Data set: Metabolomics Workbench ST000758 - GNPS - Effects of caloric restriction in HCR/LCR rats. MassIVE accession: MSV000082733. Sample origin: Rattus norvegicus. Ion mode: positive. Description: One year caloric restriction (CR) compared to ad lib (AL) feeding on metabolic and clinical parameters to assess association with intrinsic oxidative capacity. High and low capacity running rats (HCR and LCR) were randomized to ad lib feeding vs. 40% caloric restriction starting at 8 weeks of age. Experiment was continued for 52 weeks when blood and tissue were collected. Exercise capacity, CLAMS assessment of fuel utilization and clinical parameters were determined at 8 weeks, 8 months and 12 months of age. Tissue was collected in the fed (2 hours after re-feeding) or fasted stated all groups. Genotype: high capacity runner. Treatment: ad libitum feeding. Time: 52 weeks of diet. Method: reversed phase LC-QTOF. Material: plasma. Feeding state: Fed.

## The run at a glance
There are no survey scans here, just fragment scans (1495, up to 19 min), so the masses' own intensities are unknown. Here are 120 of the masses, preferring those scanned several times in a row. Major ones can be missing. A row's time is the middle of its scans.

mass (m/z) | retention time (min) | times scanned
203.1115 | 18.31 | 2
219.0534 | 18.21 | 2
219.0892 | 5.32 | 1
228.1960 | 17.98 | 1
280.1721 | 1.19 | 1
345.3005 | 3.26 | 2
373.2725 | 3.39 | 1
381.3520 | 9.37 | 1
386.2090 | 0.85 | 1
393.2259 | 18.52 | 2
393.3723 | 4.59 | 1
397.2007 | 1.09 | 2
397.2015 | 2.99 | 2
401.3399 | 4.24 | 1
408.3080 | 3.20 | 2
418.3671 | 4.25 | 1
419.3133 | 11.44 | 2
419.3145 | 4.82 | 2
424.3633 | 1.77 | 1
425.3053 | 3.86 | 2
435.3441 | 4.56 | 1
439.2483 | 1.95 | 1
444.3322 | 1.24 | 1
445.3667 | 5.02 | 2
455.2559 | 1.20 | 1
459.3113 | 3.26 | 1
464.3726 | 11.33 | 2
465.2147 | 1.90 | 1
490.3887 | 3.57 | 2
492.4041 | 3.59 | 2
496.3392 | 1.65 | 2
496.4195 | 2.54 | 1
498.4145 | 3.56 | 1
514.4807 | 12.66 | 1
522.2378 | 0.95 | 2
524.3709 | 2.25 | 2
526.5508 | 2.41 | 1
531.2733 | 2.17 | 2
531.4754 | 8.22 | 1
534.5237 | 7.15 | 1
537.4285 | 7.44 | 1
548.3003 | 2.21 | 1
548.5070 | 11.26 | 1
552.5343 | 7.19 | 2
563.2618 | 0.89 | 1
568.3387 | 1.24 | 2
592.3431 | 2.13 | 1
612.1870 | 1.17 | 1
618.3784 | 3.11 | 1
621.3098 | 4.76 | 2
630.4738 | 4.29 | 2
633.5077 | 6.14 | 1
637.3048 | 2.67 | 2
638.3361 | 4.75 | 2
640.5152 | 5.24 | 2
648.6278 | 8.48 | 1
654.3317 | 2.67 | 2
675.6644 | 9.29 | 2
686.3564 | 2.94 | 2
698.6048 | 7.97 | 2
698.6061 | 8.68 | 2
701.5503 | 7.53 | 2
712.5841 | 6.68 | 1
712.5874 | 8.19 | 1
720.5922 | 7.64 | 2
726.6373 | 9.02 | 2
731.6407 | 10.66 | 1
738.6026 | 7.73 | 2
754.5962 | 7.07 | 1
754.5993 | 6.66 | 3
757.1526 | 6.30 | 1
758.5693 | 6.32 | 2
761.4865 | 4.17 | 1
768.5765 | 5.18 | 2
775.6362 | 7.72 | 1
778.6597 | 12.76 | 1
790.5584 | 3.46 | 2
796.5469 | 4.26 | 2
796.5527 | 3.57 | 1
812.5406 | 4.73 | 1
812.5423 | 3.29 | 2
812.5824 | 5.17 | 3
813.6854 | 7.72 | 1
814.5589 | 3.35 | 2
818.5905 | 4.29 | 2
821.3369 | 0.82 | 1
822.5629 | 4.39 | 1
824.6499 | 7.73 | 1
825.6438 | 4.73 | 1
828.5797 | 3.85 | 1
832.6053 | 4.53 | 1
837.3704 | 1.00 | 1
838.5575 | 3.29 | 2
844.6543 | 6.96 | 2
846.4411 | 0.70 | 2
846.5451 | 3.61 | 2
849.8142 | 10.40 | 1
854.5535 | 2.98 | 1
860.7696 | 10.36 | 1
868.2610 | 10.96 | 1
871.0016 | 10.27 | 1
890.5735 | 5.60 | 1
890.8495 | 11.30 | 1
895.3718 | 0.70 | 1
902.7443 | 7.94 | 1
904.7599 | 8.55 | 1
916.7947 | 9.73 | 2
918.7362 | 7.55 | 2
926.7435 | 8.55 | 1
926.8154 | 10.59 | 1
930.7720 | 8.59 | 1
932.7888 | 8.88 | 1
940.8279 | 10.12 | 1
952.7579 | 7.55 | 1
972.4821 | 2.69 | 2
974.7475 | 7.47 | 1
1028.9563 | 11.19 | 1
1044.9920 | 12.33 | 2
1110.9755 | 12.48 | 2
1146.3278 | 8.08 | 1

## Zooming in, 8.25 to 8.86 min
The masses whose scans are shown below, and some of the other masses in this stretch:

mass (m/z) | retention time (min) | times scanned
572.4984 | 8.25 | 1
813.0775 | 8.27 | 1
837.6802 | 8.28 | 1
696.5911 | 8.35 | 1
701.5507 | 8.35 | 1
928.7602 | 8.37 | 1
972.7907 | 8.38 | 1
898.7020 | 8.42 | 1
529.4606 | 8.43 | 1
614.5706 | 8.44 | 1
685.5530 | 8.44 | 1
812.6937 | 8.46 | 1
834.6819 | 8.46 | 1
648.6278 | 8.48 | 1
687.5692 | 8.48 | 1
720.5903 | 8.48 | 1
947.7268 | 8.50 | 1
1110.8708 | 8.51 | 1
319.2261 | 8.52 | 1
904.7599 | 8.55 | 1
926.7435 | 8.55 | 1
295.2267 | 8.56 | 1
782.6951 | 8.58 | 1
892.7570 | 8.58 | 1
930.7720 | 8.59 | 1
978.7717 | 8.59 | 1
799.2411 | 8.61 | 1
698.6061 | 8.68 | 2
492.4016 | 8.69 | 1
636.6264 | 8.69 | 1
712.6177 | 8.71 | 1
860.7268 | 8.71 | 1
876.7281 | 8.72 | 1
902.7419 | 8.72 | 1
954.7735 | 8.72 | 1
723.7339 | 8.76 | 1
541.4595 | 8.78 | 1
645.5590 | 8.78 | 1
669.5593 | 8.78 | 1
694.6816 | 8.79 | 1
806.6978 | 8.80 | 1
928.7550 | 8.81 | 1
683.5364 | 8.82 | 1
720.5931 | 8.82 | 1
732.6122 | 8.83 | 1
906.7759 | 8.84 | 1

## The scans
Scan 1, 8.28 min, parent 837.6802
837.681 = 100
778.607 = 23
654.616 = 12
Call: Probably SM 42:1;O2, C47H95N2O6P, as [M+Na]+. Estimated probability 0.84.
Peak formulas, by exact mass:
778.607 C44H86NNaO6P+
837.681 C47H95N2NaO6P+ (precursor)

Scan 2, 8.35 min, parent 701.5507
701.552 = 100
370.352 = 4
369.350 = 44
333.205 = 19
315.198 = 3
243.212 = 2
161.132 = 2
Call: Probably CE 18:3;O2, C45H74O4, as [M+Na]+. Another ion of the same compound would help confirm this. Estimated probability 0.82.
Peak formulas, by exact mass:
161.132 C12H17+
243.212 C18H27+
701.552 C45H74NaO4+ (precursor)

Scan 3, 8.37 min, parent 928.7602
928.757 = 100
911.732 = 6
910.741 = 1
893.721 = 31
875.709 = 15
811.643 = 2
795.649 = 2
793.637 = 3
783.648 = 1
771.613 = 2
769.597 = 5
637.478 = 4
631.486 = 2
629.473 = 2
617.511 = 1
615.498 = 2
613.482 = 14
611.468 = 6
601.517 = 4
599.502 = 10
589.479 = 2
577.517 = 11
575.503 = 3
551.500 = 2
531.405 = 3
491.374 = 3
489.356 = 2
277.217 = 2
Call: Ion formula probably C57H102NO8+.
Peak formulas, by exact mass:
277.217 C18H29O2+
489.356 C30H49O5+
491.374 C30H51O5+
531.405 C33H55O5+
575.503 C37H67O4+
577.517 C37H69O4+
599.502 C39H67O4+
601.517 C39H69O4+
611.468 C39H63O5+
613.482 C39H65O5+
615.498 C39H67O5+
769.597 C48H81O7+
771.613 C48H83O7+
783.648 C50H87O6+
795.649 C51H87O6+
811.643 C51H87O7+
893.721 C57H97O7+
911.732 C57H99O8+
928.757 C57H102NO8+ (precursor)

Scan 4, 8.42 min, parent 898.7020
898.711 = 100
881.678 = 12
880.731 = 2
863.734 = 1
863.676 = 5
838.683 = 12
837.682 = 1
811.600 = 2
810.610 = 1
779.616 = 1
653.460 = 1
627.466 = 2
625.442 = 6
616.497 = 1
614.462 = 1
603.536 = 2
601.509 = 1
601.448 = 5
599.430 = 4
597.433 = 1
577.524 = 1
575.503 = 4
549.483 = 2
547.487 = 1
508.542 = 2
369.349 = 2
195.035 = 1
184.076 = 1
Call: Precursor loses NH3 to 881.678, C2H4O2 to 838.683.

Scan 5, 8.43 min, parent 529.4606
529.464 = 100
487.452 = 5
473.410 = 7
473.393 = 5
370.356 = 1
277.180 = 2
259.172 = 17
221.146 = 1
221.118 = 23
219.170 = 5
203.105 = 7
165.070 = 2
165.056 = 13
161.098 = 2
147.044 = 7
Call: Composition C35H61O3+; not identified further. A better scan would help confirm this.

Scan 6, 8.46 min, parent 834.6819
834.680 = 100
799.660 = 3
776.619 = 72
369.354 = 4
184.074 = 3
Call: Lipid HexCer 42:1;O2 (C48H93NO8, [M+Na]+); chains and positions are not fixed. Another ion of the same compound would help confirm this. Estimated probability 0.91.
Peak formulas, by exact mass:
369.354 C27H45+
834.680 C48H93NNaO8+ (precursor)

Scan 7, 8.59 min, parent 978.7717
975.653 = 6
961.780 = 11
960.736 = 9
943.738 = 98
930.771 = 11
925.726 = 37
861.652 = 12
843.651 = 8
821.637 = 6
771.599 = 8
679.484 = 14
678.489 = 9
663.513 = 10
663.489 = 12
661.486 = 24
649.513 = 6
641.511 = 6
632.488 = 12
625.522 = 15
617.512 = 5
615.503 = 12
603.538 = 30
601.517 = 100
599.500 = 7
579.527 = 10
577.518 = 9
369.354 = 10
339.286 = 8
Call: Precursor loses H2O + NH3 to 943.738, CH4S to 930.771.

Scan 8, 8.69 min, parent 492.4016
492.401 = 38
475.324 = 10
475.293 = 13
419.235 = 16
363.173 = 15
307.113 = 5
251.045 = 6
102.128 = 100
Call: Ion formula probably C30H54NO4+. A better scan would help confirm this. Estimated probability 0.72.

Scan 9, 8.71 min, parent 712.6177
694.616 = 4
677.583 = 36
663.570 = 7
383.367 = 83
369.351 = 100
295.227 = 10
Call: Ion formula probably C46H82NO4+. Estimated probability 0.65.
Peak formulas, by exact mass:
295.227 C18H31O3+
369.351 C27H45+
383.367 C28H47+
663.570 C45H75O3+
694.616 C46H80NO3+
Structure candidates for C46H78O4 [M+NH4]+, most likely first:
CCCCCCCCC=CCCCCCCCC(=O)OC(=O)OC1CCC2(C)C(=CCC3C2CCC2(C)C(C(C)CCCC(C)C)CCC32)C1: 0.26
CCCCCC=CC=CC(CCCCCCCC(=O)OC1CCC2(C)C(=CCC3C2CCC2(C)C(C(C)CCC(C)C(C)C)CCC32)C1)OO (in silico): 0.04
none of these: 0.70

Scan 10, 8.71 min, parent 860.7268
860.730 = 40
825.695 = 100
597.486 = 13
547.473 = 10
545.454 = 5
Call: Ion C53H98NO7+, likely [M+NH4]+ of C53H94O7; structure open. Estimated probability 0.95.
Peak formulas, by exact mass:
547.473 C35H63O4+
825.695 C53H93O6+
860.730 C53H98NO7+ (precursor)

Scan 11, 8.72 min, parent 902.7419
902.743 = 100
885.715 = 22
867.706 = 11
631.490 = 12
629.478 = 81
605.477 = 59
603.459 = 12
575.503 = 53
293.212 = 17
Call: Ion formula probably C55H100NO8+.
Peak formulas, by exact mass:
293.212 C18H29O3+
575.503 C37H67O4+
605.477 C37H65O6+
629.478 C39H65O6+
867.706 C55H95O7+
885.715 C55H97O8+
902.743 C55H100NO8+ (precursor)

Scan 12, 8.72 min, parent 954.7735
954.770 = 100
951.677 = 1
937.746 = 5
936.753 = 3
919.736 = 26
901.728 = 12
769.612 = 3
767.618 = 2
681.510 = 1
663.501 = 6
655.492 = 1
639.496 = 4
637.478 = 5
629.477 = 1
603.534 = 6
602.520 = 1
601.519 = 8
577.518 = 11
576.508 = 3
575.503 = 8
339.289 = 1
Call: Ion formula probably C57H105NNaO8+. Another ion of the same compound would help confirm this. Estimated probability 0.70.
Peak formulas, by exact mass:
637.478 C39H66NaO5+
639.496 C39H68NaO5+
655.492 C39H68NaO6+
681.510 C41H70NaO6+
767.618 C47H84NaO6+
937.746 C57H102NaO8+
954.770 C57H105NNaO8+ (precursor)

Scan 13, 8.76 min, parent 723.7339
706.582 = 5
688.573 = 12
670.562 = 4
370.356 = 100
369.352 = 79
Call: Candidate ion formulas, none certain: C46H95N2O3+ 0.39.

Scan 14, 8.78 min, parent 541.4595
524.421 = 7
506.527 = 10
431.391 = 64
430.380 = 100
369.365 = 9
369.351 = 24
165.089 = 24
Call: Candidate ion formulas, none certain: C36H61O3+ 0.54. The first would be C36H60O3 as [M+H]+. Under C36H61O3+: assigned ions: 431.391 C29H51O2+, 369.351 C27H45+.

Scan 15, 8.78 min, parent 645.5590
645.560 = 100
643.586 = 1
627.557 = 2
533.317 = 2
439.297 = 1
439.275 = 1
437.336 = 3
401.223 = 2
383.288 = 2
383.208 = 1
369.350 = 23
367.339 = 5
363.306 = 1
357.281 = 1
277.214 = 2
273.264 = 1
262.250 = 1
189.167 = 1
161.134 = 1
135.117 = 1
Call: Ion formula probably C45H73O2+.

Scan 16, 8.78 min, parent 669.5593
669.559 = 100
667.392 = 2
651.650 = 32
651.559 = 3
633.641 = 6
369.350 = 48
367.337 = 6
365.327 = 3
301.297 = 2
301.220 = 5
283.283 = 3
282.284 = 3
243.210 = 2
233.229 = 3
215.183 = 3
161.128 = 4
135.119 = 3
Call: Ion formula probably C47H73O2+. Estimated probability 0.59.
Peak formulas, by exact mass:
243.210 C18H27+
367.337 C27H43+
369.350 C27H45+
669.559 C47H73O2+ (precursor)
Structure candidates for C47H72O2 [M+H]+, most likely first:
CC(C=CC1=C(C)CCCC1(C)C)=CC=CC(C)=CC(=O)OC1CCC2(C)C(=CCC3C4CC(C(C)CCCC(C)C)CC4(C)CCC32)C1: 0.21
CC(C=CC1=C(C)CCCC1(C)C)=CC=CC(C)=CC(=O)OC1CCC2(C)C(=CCC3C2CCC2(C)C(C(C)CCCC(C)C)CCC32)C1: 0.11
CCC=CCC=CCC=CCC=CCC=CCCC(=O)OC1CCC2(C)C(=CCC3C2CCC2(C)C(C(C)C=CC(C)C(C)C)CCC32)C1: 0.04
none of these: 0.64

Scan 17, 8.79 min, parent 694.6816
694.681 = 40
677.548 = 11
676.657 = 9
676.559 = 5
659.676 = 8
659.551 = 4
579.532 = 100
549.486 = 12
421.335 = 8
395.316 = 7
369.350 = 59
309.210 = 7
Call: Reads as inorganic or metal-containing ion. A better scan would help confirm this. Estimated probability 0.78.

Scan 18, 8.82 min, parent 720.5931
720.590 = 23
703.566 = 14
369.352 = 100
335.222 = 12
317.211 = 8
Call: Tentatively CCCCCC(O)C=CC1C(=O)C=CC1CC=CCCCC(=O)OC1CCC2(C)C(=CCC3C2CCC2(C)C(C(C)CCCC(C)C)CCC32)C1 (C47H74O4, [M+NH4]+). Estimated probability 0.62.
Peak formulas, by exact mass:
317.211 C20H29O3+
335.222 C20H31O4+
369.352 C27H45+
703.566 C47H75O4+
720.590 C47H78NO4+ (precursor)
Structure candidates for C47H74O4 [M+NH4]+, most likely first:
CCCCCC(O)C=CC1C(=O)C=CC1CC=CCCCC(=O)OC1CCC2(C)C(=CCC3C2CCC2(C)C(C(C)CCCC(C)C)CCC32)C1: 0.62
none of these: 0.38

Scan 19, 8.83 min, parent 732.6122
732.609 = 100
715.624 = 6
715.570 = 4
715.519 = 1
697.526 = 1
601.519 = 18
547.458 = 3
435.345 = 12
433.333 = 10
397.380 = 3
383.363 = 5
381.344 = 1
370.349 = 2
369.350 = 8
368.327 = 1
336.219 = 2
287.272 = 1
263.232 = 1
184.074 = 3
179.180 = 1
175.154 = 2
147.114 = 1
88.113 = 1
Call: triacylglycerol; TG 42:4; C45H78O6; [M+NH4]+. Only the total of carbons and double bonds is known.
Peak formulas, by exact mass:
88.113 C5H14N+
179.180 C13H23+
287.272 C21H35+
336.219 C19H30NO4+
370.349 C26H44N+
433.333 C27H45O4+
547.458 C34H61NO4+•
601.519 C39H69O4+
732.609 C45H82NO6+ (precursor)

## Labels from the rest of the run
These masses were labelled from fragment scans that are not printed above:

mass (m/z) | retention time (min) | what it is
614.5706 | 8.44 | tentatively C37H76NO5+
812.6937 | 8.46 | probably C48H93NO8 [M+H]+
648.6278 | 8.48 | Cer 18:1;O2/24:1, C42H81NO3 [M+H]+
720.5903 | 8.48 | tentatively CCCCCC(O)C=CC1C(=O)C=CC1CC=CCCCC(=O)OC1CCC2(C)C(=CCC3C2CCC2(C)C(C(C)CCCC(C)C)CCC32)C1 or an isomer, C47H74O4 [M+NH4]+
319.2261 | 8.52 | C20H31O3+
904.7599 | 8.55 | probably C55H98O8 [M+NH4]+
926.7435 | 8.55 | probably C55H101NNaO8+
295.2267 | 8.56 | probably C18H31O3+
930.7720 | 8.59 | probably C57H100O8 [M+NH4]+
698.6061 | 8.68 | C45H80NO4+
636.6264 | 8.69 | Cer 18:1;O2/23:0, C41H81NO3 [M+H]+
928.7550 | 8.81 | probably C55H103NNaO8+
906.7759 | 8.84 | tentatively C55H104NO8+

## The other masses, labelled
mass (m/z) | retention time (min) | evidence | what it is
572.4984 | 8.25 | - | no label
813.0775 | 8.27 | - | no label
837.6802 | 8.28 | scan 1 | likely SM 42:1;O2, C47H95N2O6P [M+Na]+
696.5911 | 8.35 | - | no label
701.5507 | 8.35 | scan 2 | likely CE 18:3;O2, C45H74O4 [M+Na]+
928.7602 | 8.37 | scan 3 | tentatively C57H102NO8+
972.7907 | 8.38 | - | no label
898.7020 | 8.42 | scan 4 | no label
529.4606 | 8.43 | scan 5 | probably C35H61O3+
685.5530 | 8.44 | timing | probably [M+H-H2O]+ of the molecule that gives 720.5903 (C47H74O4)
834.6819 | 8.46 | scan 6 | likely HexCer 42:1;O2, C48H93NO8 [M+Na]+
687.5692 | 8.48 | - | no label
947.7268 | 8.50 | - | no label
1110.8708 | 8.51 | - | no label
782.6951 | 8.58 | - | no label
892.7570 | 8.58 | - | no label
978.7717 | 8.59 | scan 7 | no label
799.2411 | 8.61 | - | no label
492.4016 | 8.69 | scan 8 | tentatively C30H54NO4+
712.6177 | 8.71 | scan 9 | tentatively C46H82NO4+
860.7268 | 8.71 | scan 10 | probably C53H94O7 [M+NH4]+
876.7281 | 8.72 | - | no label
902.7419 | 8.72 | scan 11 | tentatively C55H100NO8+
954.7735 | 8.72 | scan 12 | tentatively C57H105NNaO8+
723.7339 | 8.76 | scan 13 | no label
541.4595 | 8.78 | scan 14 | no label
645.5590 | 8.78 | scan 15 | tentatively C45H73O2+
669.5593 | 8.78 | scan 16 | tentatively C47H73O2+
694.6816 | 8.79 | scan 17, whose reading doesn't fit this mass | no label
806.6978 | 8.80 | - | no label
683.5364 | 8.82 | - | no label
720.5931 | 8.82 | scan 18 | tentatively CCCCCC(O)C=CC1C(=O)C=CC1CC=CCCCC(=O)OC1CCC2(C)C(=CCC3C2CCC2(C)C(C(C)CCCC(C)C)CCC32)C1, C47H74O4 [M+NH4]+
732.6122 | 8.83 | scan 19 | TG 42:4, C45H78O6 [M+NH4]+

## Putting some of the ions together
- At 8.48 min, 2 masses probably come from one molecule, tentatively CCCCCC(O)C=CC1C(=O)C=CC1CC=CCCCC(=O)OC1CCC2(C)C(=CCC3C2CCC2(C)C(C(C)CCCC(C)C)CCC32)C1 or an isomer (C47H74O4): 720.5903 [M+NH4]+ and 685.5530 [M+H-H2O]+.